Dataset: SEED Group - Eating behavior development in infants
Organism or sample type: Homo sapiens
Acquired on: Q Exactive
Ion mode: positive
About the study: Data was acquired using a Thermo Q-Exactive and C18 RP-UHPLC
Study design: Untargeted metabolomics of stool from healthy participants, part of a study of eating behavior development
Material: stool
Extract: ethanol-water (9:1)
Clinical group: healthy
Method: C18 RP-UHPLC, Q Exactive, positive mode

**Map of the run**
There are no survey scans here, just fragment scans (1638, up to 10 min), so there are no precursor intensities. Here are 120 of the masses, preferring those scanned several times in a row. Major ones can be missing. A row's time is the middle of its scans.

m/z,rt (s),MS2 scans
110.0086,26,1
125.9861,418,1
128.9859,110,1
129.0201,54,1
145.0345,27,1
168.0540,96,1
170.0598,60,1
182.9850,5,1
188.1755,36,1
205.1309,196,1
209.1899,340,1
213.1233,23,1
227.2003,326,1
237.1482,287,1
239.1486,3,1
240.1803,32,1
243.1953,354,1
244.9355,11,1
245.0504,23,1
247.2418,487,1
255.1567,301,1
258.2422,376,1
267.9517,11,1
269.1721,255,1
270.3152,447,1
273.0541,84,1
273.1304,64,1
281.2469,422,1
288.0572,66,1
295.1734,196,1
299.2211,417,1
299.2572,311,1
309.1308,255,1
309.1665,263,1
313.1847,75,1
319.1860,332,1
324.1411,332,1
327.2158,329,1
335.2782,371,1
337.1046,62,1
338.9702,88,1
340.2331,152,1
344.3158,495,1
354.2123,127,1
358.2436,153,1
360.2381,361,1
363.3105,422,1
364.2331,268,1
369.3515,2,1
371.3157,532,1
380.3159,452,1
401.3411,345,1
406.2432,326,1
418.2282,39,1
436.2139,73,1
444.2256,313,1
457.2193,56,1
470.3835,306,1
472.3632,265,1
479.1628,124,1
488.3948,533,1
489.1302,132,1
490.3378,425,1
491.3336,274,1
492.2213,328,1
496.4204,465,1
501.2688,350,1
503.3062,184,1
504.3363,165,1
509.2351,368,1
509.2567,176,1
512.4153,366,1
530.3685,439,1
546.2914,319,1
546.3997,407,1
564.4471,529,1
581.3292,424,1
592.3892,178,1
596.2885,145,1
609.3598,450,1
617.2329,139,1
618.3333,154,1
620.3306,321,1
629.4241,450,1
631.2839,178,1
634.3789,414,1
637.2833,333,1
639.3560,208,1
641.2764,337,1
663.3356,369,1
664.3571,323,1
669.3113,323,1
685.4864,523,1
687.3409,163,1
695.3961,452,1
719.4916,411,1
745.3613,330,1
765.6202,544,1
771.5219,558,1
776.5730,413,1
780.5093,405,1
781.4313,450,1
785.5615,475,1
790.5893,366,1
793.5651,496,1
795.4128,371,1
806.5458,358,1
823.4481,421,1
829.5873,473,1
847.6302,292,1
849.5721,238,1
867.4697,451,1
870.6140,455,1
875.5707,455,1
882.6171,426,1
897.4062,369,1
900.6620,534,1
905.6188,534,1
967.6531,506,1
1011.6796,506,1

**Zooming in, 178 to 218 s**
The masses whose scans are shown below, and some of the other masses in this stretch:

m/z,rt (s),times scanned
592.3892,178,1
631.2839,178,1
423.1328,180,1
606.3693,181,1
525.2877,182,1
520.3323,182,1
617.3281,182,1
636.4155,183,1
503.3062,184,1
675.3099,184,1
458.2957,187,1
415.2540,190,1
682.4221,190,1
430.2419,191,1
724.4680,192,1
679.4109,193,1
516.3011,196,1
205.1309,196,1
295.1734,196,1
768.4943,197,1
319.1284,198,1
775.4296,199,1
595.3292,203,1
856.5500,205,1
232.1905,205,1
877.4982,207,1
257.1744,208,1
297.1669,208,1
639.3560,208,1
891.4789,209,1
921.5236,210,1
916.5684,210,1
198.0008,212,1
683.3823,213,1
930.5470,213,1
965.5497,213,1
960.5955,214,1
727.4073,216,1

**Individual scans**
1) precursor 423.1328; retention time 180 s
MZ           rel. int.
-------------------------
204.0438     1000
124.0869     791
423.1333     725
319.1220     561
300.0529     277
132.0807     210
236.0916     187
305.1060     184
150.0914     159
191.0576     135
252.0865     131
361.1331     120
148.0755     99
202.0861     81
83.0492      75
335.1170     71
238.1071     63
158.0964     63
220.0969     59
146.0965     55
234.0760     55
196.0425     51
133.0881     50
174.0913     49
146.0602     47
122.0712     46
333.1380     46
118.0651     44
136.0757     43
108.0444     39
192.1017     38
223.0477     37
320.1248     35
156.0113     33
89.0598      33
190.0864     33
C18H23N4O6S+; most likely C18H22N4O6S as [M+H]+. No structure assigned. Class: Benzene and substituted derivatives.
Assigned peaks: 423.1333 = C18H23N4O6S+ (precursor); 361.1331 = C17H21N4O3S+ loss of CH2O3; 335.1170 = C15H19N4O3S+ loss of C3H4O3; 333.1380 = C16H21N4O2S+ loss of C2H2O4; 300.0529 = C12H14NO6S+; 252.0865 = C12H14NO5+; 238.1071 = C12H16NO4+; 236.0916 = C12H14NO4+; 234.0760 = C12H12NO4+; 220.0969 = C12H14NO3+; 202.0861 = C12H12NO2+; 196.0425 = C9H10NO2S+; 191.0576 = C10H9NO3+•; 174.0913 = C11H12NO+; 158.0964 = C11H12N+; 150.0914 = C9H12NO+; 148.0755 = C9H10NO+; 146.0965 = C10H12N+; 146.0602 = C9H8NO+; 136.0757 = C8H10NO+; 132.0807 = C9H10N+; 124.0869 = C6H10N3+; 122.0712 = C6H8N3+; 118.0651 = C8H8N+; 83.0492 = C5H7O+

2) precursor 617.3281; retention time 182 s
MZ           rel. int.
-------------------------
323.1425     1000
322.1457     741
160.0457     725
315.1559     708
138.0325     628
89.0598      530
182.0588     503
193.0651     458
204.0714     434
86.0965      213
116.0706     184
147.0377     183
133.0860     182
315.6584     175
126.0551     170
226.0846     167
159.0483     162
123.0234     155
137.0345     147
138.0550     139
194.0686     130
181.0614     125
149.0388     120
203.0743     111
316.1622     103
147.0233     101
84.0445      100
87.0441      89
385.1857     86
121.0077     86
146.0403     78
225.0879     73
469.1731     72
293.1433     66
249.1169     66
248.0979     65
C30H45N6O8+; most likely C30H44N6O8 as [M+H]+. No structure assigned. This scan alone may not settle the call.
Assigned peaks: 323.1425 = C24H19O+; 322.1457 = C23H18N2+•; 248.0979 = C7H14N5O5+; 193.0651 = C14H9O+; 182.0588 = C10H6N4+•; 181.0614 = C8H9N2O3+; 138.0550 = C7H8NO2+; 137.0345 = C6H5N2O2+; 126.0551 = C6H8NO2+; 116.0706 = C5H10NO2+; 87.0441 = C4H7O2+; 86.0965 = C5H12N+; 84.0445 = C4H6NO+

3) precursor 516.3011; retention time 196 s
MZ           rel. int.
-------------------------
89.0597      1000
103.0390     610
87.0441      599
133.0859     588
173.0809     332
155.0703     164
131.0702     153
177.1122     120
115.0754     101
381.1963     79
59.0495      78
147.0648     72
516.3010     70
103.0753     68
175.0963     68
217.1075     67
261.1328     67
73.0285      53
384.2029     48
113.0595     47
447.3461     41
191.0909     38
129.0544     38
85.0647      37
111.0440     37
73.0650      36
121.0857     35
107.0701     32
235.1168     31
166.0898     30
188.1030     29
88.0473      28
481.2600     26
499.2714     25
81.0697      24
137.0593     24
C22H46NO12+; most likely C22H42O12 as [M+NH4]+. No structure assigned.
Candidates for C22H42O12 [M+NH4]+, with the chance of each: O=C(O)CCCCC(=O)OCCOCCOCCOCCOCCOCCOCCOCCO: 0.49; none of these: 0.51
Assigned peaks: 516.3010 = C22H46NO12+ (precursor); 384.2029 = C19H30NO7+; 261.1328 = C12H21O6+; 217.1075 = C10H17O5+; 177.1122 = C8H17O4+; 175.0963 = C8H15O4+; 173.0809 = C8H13O4+; 155.0703 = C8H11O3+; 147.0648 = C6H11O4+; 131.0702 = C6H11O3+; 115.0754 = C6H11O2+; 113.0595 = C6H9O2+; 103.0753 = C5H11O2+; 103.0390 = C4H7O3+; 89.0597 = C4H9O2+; 87.0441 = C4H7O2+; 73.0285 = C3H5O2+; 59.0495 = C3H7O+

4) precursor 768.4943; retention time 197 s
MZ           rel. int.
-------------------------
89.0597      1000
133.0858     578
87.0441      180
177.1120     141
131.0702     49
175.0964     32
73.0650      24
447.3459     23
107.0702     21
C34H74NO17+; most likely C34H70O17 as [M+NH4]+. No structure assigned. Class: Organooxygen compounds.
Candidates for C34H70O17 [M+NH4]+, with the chance of each: CCC(CO)(COCCOCCOCCOCCOCCOCCOCCO)COCCOCCOCCOCCOCCOCCOCCO (in silico): 0.07; CCC(COCCOCCOCCOCCO)(COCCOCCOCCOCCOCCO)COCCOCCOCCOCCOCCO (in silico): 0.04; none of these: 0.89
Assigned peaks: 177.1120 = C8H17O4+; 131.0702 = C6H11O3+; 89.0597 = C4H9O2+; 87.0441 = C4H7O2+

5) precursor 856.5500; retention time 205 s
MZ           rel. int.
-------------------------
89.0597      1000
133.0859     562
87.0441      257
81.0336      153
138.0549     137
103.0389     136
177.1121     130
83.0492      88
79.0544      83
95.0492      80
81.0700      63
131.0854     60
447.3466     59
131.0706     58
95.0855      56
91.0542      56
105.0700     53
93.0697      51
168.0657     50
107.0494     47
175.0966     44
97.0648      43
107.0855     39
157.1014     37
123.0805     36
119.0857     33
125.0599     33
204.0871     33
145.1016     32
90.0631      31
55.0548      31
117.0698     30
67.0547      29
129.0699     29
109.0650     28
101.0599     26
Low-mass fragments fit 138.0549 C7H8NO2+, 131.0854 C10H11+, 131.0706 C6H11O3+, 105.0700 C8H9+, 103.0389 C4H7O3+, 95.0855 C7H11+, 95.0492 C6H7O+, 93.0697 C7H9+, 91.0542 C7H7+, 89.0597 C4H9O2+, 87.0441 C4H7O2+, 83.0492 C5H7O+, 81.0700 C6H9+, 81.0336 C5H5O+, 79.0544 C6H7+. No formula scored well. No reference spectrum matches.

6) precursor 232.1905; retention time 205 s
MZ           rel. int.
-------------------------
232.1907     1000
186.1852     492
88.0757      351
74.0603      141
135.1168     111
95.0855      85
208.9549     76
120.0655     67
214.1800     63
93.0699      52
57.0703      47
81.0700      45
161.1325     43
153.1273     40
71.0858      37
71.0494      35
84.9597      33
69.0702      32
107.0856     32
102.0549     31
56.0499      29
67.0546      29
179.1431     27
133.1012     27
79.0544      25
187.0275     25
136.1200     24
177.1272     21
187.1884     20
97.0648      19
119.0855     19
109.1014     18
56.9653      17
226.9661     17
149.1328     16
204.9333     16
C12H26NO3+; most likely C12H25NO3 as [M+H]+. No structure assigned. Class: Carboxylic acids and derivatives.
Candidates for C12H25NO3 [M+H]+, with the chance of each: CCCCCCCCN(CCO)CC(=O)O (in silico): 0.15; none of these: 0.85
Assigned peaks: 232.1907 = C12H26NO3+ (precursor); 214.1800 = C12H24NO2+ loss of H2O; 186.1852 = C11H24NO+ loss of CH2O2; 179.1431 = C12H19O+ loss of 2 H2O + NH3; 161.1325 = C12H17+; 153.1273 = C10H17O+; 135.1168 = C10H15+; 120.0655 = C4H10NO3+; 107.0856 = C8H11+; 102.0549 = C4H8NO2+; 95.0855 = C7H11+; 93.0699 = C7H9+; 88.0757 = C4H10NO+; 81.0700 = C6H9+; 79.0544 = C6H7+; 74.0603 = C3H8NO+; 71.0858 = C5H11+; 71.0494 = C4H7O+; 69.0702 = C5H9+; 67.0546 = C5H7+; 57.0703 = C4H9+; 56.0499 = C3H6N+

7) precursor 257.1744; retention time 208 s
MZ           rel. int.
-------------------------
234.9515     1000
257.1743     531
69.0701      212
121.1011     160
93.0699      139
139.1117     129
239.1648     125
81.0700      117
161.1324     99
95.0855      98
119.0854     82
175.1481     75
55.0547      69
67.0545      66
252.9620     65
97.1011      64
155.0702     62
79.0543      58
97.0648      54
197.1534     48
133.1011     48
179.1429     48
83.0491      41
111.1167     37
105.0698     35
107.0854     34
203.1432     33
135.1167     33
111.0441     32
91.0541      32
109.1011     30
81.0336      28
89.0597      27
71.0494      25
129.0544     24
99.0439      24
Tentative composition C14H25O4+.

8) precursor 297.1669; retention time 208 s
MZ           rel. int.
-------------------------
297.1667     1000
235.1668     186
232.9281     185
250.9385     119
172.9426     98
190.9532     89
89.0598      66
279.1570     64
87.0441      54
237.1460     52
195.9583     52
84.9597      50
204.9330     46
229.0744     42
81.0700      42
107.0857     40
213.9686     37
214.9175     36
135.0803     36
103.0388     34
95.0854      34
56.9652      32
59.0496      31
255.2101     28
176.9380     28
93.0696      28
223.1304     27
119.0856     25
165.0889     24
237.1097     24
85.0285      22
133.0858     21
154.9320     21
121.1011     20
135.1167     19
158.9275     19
Tentative composition C14H26NaO5+. The call may need more than this one scan.

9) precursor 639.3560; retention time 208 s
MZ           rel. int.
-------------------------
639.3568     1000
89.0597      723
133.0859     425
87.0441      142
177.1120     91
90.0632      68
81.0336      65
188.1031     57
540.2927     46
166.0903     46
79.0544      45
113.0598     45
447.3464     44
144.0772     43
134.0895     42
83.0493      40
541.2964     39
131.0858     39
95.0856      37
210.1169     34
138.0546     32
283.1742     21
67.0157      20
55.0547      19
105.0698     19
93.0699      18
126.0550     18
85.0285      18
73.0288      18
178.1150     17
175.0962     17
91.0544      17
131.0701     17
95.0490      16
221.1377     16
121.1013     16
C28H56NaO14+; most likely C28H56O14 as [M+Na]+. No structure assigned. Another ion of the same compound would help confirm this.
Assigned peaks: 639.3568 = C28H56NaO14+ (precursor); 177.1120 = C8H17O4+; 131.0858 = C10H11+; 113.0598 = C6H9O2+; 95.0856 = C7H11+; 89.0597 = C4H9O2+; 87.0441 = C4H7O2+; 83.0493 = C5H7O+; 81.0336 = C5H5O+; 79.0544 = C6H7+

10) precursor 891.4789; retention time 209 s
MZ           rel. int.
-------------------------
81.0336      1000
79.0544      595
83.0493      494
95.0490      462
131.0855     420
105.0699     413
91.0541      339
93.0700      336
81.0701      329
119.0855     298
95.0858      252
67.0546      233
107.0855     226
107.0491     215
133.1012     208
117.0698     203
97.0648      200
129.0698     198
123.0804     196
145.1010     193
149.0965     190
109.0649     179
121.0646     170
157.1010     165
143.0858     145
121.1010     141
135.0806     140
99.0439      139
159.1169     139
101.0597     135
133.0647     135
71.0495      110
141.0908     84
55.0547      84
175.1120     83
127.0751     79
Low-mass fragments fit 159.1169 C12H15+, 157.1010 C12H13+, 149.0965 C10H13O+, 145.1010 C11H13+, 143.0858 C11H11+, 135.0806 C9H11O+, 131.0855 C10H11+, 129.0698 C10H9+, 123.0804 C8H11O+, 121.1010 C9H13+, 119.0855 C9H11+, 117.0698 C9H9+, 109.0649 C7H9O+, 107.0855 C8H11+, 107.0491 C7H7O+, 105.0699 C8H9+, 101.0597 C5H9O2+, 97.0648 C6H9O+, 95.0858 C7H11+, 93.0700 C7H9+, 91.0541 C7H7+, 83.0493 C5H7O+, 81.0701 C6H9+, 81.0336 C5H5O+, 79.0544 C6H7+, 71.0495 C4H7O+, 67.0546 C5H7+, 55.0547 C4H7+. No formula scored well. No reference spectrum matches.

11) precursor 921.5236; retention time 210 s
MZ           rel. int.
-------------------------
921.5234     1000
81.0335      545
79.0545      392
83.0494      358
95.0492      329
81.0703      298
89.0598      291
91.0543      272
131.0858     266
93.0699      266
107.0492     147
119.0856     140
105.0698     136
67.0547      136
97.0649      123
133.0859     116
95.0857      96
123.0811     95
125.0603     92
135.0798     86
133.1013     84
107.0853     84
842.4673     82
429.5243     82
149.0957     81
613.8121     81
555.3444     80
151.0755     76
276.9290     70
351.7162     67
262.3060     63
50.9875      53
[M+Na]+ of C40H82O21; best candidate, uncertain: OCCOCCOCCOCCOCCOCCOCCOCCOCCOCCOCCOCCOCCOCCOCCOCCOCCOCCOCCOCCO. This scan alone may not settle the call.
Candidates for C40H82O21 [M+Na]+, with the chance of each: OCCOCCOCCOCCOCCOCCOCCOCCOCCOCCOCCOCCOCCOCCOCCOCCOCCOCCOCCOCCO: 0.60; none of these: 0.40
Assigned peaks: 921.5234 = C40H82NaO21+ (precursor); 151.0755 = C9H11O2+; 149.0957 = C10H13O+; 135.0798 = C9H11O+; 131.0858 = C10H11+; 125.0603 = C7H9O2+; 123.0811 = C8H11O+; 119.0856 = C9H11+; 107.0853 = C8H11+; 107.0492 = C7H7O+; 105.0698 = C8H9+; 97.0649 = C6H9O+; 95.0857 = C7H11+; 95.0492 = C6H7O+; 93.0699 = C7H9+; 91.0543 = C7H7+; 89.0598 = C4H9O2+; 83.0494 = C5H7O+; 81.0703 = C6H9+; 81.0335 = C5H5O+; 79.0545 = C6H7+; 67.0547 = C5H7+

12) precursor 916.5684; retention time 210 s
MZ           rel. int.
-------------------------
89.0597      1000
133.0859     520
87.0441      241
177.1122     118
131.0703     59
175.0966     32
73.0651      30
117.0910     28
Elutes with scan 11, and the two masses fit one molecule, C40H82O21, as [M+Na]+ there and [M+NH4]+ here. [M+NH4]+ of C40H82O21, probably OCCOCCOCCOCCOCCOCCOCCOCCOCCOCCOCCOCCOCCOCCOCCOCCOCCOCCOCCOCCO. Class: Organooxygen compounds.
Candidates for C40H82O21 [M+NH4]+, with the chance of each: OCCOCCOCCOCCOCCOCCOCCOCCOCCOCCOCCOCCOCCOCCOCCOCCOCCOCCOCCOCCO: 0.77; none of these: 0.23
Assigned peaks: 177.1122 = C8H17O4+ (piece *CCOCCOCCOCCO); 131.0703 = C6H11O3+; 89.0597 = C4H9O2+ (piece *CCOCCO); 87.0441 = C4H7O2+

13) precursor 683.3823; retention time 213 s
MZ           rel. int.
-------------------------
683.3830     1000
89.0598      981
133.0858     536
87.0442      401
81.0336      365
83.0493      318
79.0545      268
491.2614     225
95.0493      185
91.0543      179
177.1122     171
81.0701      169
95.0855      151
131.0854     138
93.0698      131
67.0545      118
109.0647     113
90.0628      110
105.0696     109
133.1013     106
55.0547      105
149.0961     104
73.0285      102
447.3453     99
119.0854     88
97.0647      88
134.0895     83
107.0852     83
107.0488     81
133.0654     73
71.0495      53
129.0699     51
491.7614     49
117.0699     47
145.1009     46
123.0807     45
Tentative composition C30H60NaO15+. Another ion of the same compound would help confirm this.
Assigned peaks: 683.3830 = C30H60NaO15+ (precursor); 447.3453 = C28H47O4+; 177.1122 = C8H17O4+; 149.0961 = C10H13O+; 145.1009 = C11H13+; 133.0654 = C9H9O+; 131.0854 = C10H11+; 129.0699 = C10H9+; 123.0807 = C8H11O+; 119.0854 = C9H11+; 117.0699 = C9H9+; 109.0647 = C7H9O+; 107.0852 = C8H11+; 107.0488 = C7H7O+; 105.0696 = C8H9+; 97.0647 = C6H9O+; 95.0855 = C7H11+; 95.0493 = C6H7O+; 93.0698 = C7H9+; 91.0543 = C7H7+; 89.0598 = C4H9O2+; 87.0442 = C4H7O2+; 83.0493 = C5H7O+; 81.0701 = C6H9+; 81.0336 = C5H5O+; 79.0545 = C6H7+; 73.0285 = C3H5O2+; 71.0495 = C4H7O+; 67.0545 = C5H7+; 55.0547 = C4H7+

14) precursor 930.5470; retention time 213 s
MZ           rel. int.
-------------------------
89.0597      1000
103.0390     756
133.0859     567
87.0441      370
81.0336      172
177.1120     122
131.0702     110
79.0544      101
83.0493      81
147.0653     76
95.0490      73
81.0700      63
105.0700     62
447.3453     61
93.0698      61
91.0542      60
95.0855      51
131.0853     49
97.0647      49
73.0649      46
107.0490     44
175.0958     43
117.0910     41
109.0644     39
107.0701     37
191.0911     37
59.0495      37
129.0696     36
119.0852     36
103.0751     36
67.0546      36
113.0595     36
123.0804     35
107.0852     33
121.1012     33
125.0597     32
Tentative composition C42H76N9O14+. Another ion of the same compound would help confirm this.
Assigned peaks: 177.1120 = C8H17O4+; 175.0958 = C8H15O4+; 147.0653 = C6H11O4+; 131.0853 = C10H11+; 131.0702 = C6H11O3+; 117.0910 = C6H13O2+; 107.0490 = C7H7O+; 105.0700 = C8H9+; 103.0390 = C4H7O3+; 97.0647 = C6H9O+; 95.0855 = C7H11+; 95.0490 = C6H7O+; 93.0698 = C7H9+; 91.0542 = C7H7+; 89.0597 = C4H9O2+; 87.0441 = C4H7O2+; 83.0493 = C5H7O+; 81.0700 = C6H9+; 81.0336 = C5H5O+; 79.0544 = C6H7+; 73.0649 = C4H9O+

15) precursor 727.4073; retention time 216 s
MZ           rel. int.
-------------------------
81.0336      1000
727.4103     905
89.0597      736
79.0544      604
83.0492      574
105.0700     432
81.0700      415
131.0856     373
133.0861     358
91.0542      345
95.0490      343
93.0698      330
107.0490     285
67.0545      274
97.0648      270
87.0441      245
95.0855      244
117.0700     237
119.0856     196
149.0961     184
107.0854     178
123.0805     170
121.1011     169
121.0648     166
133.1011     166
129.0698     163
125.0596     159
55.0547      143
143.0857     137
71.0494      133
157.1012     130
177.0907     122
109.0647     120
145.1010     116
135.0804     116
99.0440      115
Low-mass fragments fit 157.1012 C12H13+, 149.0961 C10H13O+, 145.1010 C11H13+, 143.0857 C11H11+, 135.0804 C9H11O+, 131.0856 C10H11+, 129.0698 C10H9+, 123.0805 C8H11O+, 121.1011 C9H13+, 121.0648 C8H9O+, 119.0856 C9H11+, 117.0700 C9H9+, 109.0647 C7H9O+, 107.0854 C8H11+, 105.0700 C8H9+, 99.0440 C5H7O2+, 97.0648 C6H9O+, 95.0855 C7H11+, 93.0698 C7H9+, 91.0542 C7H7+, 89.0597 C4H9O2+, 87.0441 C4H7O2+, 83.0492 C5H7O+, 81.0700 C6H9+, 81.0336 C5H5O+, 79.0544 C6H7+, 71.0494 C4H7O+, 67.0545 C5H7+, 55.0547 C4H7+. Formula candidates: C34H63O16+, score 0.19; C41H59O11+, score 0.15. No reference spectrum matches.

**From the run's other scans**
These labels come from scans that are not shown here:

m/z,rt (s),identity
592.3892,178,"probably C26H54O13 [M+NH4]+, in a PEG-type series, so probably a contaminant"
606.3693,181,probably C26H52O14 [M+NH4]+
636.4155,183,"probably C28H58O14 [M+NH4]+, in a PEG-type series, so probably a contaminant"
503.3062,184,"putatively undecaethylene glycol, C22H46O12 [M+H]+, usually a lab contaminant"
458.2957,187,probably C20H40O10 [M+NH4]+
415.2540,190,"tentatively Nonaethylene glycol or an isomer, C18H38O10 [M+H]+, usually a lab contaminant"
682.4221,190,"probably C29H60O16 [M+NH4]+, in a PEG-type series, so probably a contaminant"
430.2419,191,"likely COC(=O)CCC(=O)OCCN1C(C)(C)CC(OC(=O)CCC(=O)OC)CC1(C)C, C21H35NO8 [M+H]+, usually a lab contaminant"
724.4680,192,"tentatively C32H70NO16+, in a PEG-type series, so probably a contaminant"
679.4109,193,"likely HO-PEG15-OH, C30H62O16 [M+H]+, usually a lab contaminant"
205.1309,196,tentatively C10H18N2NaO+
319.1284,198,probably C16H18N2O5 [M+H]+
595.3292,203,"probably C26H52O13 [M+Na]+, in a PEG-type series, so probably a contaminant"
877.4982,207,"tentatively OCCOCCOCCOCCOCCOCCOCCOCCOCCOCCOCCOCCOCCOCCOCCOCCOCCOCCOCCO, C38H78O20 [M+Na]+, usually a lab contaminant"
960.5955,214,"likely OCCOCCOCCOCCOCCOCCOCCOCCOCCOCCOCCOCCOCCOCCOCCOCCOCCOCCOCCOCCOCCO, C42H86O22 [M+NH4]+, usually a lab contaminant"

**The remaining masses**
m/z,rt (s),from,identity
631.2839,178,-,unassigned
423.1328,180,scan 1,probably C18H22N4O6S [M+H]+
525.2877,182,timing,"probably [M+Na]+ of the molecule that gives 503.3062 (putatively undecaethylene glycol), usually a lab contaminant"
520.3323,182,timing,"probably [M+NH4]+ of the molecule that gives 503.3062 (putatively undecaethylene glycol), usually a lab contaminant"
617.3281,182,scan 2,probably C30H44N6O8 [M+H]+
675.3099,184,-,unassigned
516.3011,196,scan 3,probably C22H42O12 [M+NH4]+
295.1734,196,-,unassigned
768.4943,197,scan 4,"probably C34H70O17 [M+NH4]+, in a PEG-type series, so probably a contaminant"
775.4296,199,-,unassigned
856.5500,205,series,"probably an ethoxylated polymer, in a series with steps of C2H4O"
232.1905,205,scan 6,probably C12H25NO3 [M+H]+
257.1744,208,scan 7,tentatively C14H25O4+
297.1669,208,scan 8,tentatively C14H26NaO5+
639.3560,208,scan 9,"probably C28H56O14 [M+Na]+, in a PEG-type series, so probably a contaminant"
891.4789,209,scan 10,unassigned
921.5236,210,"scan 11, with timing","probably [M+Na]+ of the molecule that gives 916.5684 (C40H82O21), usually a lab contaminant"
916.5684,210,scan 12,"likely OCCOCCOCCOCCOCCOCCOCCOCCOCCOCCOCCOCCOCCOCCOCCOCCOCCOCCOCCOCCO, C40H82O21 [M+NH4]+, usually a lab contaminant"
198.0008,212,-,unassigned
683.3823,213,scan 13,"tentatively C30H60NaO15+, in a PEG-type series, so probably a contaminant"
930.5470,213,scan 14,tentatively C42H76N9O14+
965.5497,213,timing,"probably [M+Na]+ of the molecule that gives 960.5955 (C42H86O22), usually a lab contaminant"
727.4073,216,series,"probably an ethoxylated polymer, in a series with steps of C2H4O"

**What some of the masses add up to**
- At 184 s, 3 masses probably come from one molecule, putatively undecaethylene glycol (C22H46O12), usually a lab contaminant: 503.3062 [M+H]+, 525.2877 [M+Na]+ and 520.3323 [M+NH4]+.
- At 210 s, 2 masses probably come from one molecule, likely OCCOCCOCCOCCOCCOCCOCCOCCOCCOCCOCCOCCOCCOCCOCCOCCOCCOCCOCCOCCO (C40H82O21), usually a lab contaminant: 916.5684 [M+NH4]+ and 921.5236 [M+Na]+.
- At 214 s, 2 masses probably come from one molecule, likely OCCOCCOCCOCCOCCOCCOCCOCCOCCOCCOCCOCCOCCOCCOCCOCCOCCOCCOCCOCCOCCO (C42H86O22), usually a lab contaminant: 960.5955 [M+NH4]+ and 965.5497 [M+Na]+.